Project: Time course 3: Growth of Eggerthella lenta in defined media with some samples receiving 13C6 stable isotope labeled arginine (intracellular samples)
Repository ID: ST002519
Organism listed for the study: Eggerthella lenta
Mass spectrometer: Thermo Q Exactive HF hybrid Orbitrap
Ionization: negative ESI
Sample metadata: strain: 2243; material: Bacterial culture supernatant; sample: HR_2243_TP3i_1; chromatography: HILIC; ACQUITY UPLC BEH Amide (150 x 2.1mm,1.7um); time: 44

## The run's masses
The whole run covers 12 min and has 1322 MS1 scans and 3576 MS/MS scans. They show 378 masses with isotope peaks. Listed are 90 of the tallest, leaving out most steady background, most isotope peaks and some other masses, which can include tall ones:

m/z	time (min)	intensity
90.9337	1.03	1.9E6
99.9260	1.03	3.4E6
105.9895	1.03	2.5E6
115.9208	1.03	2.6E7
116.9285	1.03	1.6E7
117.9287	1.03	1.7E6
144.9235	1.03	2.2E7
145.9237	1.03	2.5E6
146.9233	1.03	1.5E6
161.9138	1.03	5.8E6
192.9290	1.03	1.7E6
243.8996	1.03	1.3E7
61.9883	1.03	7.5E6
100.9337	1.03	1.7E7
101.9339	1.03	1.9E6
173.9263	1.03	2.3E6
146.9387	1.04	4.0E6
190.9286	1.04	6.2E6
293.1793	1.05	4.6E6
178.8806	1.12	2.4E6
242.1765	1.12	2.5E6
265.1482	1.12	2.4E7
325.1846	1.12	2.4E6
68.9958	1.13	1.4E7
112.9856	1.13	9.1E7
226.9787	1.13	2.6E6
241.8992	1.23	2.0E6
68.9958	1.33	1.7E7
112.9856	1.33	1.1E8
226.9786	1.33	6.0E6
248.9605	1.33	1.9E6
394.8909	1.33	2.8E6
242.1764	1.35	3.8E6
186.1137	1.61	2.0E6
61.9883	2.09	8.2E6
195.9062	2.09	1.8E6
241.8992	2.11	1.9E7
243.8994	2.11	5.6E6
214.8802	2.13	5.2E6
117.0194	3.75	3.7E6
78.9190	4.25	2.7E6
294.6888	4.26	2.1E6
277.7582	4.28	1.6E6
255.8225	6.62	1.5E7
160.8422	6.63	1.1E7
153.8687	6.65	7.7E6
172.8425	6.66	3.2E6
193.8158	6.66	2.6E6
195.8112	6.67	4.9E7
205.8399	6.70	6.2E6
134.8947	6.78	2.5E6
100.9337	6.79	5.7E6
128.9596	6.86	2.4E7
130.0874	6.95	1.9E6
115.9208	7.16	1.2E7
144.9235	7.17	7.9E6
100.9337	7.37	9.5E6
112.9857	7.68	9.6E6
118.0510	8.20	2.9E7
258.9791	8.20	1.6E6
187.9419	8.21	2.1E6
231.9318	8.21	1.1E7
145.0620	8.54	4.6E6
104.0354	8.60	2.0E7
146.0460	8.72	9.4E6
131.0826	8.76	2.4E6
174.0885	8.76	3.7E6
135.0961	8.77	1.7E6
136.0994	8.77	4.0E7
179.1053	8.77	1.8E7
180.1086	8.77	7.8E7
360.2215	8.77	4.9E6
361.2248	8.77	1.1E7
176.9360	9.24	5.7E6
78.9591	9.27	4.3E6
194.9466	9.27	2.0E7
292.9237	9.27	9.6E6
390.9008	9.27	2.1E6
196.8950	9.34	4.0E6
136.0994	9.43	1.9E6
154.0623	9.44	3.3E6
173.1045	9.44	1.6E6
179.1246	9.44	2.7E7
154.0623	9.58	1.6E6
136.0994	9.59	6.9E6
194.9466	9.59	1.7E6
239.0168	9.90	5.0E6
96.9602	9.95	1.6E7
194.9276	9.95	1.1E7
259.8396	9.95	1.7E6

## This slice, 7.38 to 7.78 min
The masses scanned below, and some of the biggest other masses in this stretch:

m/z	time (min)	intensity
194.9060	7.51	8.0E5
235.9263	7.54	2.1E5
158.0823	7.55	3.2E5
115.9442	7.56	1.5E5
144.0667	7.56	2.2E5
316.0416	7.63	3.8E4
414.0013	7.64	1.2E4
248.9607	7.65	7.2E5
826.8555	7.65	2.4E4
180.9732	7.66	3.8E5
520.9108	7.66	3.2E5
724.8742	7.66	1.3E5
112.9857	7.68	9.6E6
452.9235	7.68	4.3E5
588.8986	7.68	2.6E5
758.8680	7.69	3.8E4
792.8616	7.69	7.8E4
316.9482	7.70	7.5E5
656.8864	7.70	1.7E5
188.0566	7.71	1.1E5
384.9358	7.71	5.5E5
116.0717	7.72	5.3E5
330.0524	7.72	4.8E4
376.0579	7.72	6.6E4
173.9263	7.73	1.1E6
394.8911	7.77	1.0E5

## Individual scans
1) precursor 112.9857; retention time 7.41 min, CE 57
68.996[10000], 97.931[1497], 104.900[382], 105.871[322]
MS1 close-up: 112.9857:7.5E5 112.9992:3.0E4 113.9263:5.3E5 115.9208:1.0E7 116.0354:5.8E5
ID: [M-H]- of C2HF3O2, probably Trifluoroacetic acid, O=C(O)C(F)(F)F. Class: Carboxylic acids and derivatives.
Peak formulas, by exact mass:
68.996 CF3-
Possible structures for C2HF3O2 [M-H]- (probability):
Trifluoroacetic acid, O=C(O)C(F)(F)F, p=76%
none of these, p=24%

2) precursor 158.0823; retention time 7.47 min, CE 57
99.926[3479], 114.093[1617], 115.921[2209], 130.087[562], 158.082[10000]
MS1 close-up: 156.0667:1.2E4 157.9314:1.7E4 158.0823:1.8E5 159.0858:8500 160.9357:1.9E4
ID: Reads as inorganic or metal-containing ion.

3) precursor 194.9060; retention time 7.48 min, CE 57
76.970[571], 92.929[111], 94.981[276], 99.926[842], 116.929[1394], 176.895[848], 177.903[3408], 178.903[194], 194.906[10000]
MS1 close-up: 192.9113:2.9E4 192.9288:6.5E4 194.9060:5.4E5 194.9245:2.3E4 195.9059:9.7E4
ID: Reads as inorganic or metal-containing ion.

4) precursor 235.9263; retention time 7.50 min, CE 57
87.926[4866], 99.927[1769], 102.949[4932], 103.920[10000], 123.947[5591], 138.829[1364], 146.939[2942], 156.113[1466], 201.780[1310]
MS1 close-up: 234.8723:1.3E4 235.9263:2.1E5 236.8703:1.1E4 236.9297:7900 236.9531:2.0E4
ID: Reads as inorganic or metal-containing ion.

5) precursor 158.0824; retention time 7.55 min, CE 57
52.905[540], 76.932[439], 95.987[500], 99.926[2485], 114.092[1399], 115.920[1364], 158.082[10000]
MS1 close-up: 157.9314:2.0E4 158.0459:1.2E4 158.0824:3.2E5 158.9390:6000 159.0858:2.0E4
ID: Tentative composition C7H12NO3-.

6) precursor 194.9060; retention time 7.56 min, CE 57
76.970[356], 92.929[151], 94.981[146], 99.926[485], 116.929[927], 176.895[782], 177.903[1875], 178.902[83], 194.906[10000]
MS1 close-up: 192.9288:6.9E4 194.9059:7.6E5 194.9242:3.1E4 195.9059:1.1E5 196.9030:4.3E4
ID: Reads as inorganic or metal-containing ion.

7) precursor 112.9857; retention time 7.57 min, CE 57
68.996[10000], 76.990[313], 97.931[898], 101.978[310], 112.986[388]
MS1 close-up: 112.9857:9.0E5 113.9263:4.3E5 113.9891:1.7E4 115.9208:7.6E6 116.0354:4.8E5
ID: [M-H]- of C2HF3O2, probably Trifluoroacetic acid, O=C(O)C(F)(F)F. Class: Carboxylic acids and derivatives.
Peak formulas, by exact mass:
112.986 C2F3O2- precursor
68.996 CF3-
Possible structures for C2HF3O2 [M-H]- (probability):
Trifluoroacetic acid, O=C(O)C(F)(F)F, p=72%
2,2-difluoro-2-hydroxyacetyl fluoride, O=C(F)C(O)(F)F, p=5%
3,3,4-trifluorodioxetane, FC1OOC1(F)F, p=4%
none of these, p=19%

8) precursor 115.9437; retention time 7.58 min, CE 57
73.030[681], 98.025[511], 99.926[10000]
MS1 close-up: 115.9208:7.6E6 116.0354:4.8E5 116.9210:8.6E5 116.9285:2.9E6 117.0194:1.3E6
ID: Unassigned. The spectrum may be mixed.

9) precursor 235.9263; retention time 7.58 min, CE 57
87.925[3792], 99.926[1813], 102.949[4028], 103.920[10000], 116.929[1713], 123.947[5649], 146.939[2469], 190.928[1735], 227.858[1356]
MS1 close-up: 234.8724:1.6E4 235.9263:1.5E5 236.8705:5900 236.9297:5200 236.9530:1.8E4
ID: Reads as inorganic or metal-containing ion.

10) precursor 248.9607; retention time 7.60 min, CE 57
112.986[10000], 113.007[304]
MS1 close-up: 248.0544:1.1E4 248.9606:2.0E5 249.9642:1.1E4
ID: Elutes with scan 1, and together they fit one molecule, C2HF3O2, as [M-H]- there and [2M+Na-2H]- here. Without that clue: Reads as inorganic or metal-containing ion.

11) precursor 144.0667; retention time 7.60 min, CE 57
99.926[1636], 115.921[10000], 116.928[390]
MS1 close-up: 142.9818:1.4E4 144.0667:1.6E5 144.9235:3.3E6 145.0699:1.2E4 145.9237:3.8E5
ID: Tentative composition C6H10NO3-. Possibly formed in the source. Much of the strong signal is not assigned to this ion.

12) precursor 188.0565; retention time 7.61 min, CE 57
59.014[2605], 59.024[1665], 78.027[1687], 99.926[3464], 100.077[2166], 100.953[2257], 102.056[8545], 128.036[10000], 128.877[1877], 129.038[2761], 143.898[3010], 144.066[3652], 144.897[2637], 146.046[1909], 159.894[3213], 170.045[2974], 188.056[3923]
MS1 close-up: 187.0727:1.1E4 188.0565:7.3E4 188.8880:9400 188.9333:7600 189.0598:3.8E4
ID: Neutral losses: H2O to 170.045, CO2 to 144.066, C2H4O2 to 128.036, C3H2O3 to 102.056.

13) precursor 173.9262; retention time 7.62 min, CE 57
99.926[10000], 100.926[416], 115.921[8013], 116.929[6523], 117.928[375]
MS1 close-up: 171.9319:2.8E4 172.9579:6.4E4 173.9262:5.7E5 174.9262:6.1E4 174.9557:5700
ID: Reads as metal adduct ion.

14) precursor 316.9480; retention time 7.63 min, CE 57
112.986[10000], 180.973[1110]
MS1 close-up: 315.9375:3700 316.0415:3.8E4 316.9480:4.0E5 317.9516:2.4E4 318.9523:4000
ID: Likely salt cluster ion: C5HO6F6Na2-.

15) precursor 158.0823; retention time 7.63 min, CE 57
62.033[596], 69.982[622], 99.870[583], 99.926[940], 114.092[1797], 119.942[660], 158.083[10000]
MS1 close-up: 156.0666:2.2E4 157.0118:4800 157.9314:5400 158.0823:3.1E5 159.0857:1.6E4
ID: Tentative composition C7H12NO3-.

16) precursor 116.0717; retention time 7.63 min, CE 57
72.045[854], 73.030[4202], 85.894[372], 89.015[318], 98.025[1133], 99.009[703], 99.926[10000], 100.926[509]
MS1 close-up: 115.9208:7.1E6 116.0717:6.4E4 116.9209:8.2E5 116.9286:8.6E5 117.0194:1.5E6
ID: C5H10NO2-; most likely C5H11NO2 as [M-H]-. No structure assigned. The spectrum may be mixed.

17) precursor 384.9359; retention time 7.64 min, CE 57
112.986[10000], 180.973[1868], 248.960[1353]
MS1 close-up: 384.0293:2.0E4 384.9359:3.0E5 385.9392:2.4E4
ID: Likely salt cluster ion: C6O6F9Na2-.

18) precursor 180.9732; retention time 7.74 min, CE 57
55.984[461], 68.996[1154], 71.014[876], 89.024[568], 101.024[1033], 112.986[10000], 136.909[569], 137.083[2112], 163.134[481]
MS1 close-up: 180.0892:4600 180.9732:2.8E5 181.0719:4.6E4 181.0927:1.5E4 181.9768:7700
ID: This mass peaks at the same time as that of scan 1, and the two masses fit one molecule, C2HF3O2, as [M-H]- there and [M-H+HCOONa]- here. That would make the ion C3HF3NaO4-.
Peak formulas, by exact mass:
112.986 C2F3O2-
68.996 CF3-

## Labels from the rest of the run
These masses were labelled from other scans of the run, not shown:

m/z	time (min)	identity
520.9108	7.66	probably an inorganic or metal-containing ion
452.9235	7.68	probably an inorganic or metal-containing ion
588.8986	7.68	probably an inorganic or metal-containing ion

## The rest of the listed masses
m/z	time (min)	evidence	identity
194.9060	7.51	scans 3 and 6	probably an inorganic or metal-containing ion
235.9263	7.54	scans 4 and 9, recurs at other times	probably an inorganic or metal-containing ion (perhaps background, or a peak's tail)
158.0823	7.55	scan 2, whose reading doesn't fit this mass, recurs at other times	no label (perhaps background, or a peak's tail)
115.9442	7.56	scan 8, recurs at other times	no label (perhaps background, or a peak's tail)
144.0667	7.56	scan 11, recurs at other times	tentatively C6H10NO3- (the spectrum may be mixed) (perhaps background, or a peak's tail)
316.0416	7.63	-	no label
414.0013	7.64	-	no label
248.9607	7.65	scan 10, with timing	probably [2M+Na-2H]- of the molecule that gives 112.9857 (likely Trifluoroacetic acid), usually a lab contaminant
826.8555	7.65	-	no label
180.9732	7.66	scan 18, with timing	probably [M-H+HCOONa]- of the molecule that gives 112.9857 (likely Trifluoroacetic acid), usually a lab contaminant
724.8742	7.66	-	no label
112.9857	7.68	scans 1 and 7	likely Trifluoroacetic acid, C2HF3O2 [M-H]-, usually a lab contaminant
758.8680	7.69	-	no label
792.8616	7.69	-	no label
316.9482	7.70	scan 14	probably a salt cluster ion
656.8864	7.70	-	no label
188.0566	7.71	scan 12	no label
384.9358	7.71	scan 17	probably a salt cluster ion
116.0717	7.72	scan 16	probably C5H11NO2 [M-H]- (the spectrum may be mixed)
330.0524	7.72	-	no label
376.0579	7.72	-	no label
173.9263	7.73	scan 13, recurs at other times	probably a metal adduct ion (perhaps background, or a peak's tail)
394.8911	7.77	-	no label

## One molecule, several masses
- At 7.68 min, 3 masses probably come from one molecule, likely Trifluoroacetic acid (C2HF3O2), usually a lab contaminant: 112.9857 [M-H]-, 180.9732 [M-H+HCOONa]- and 248.9607 [2M+Na-2H]-.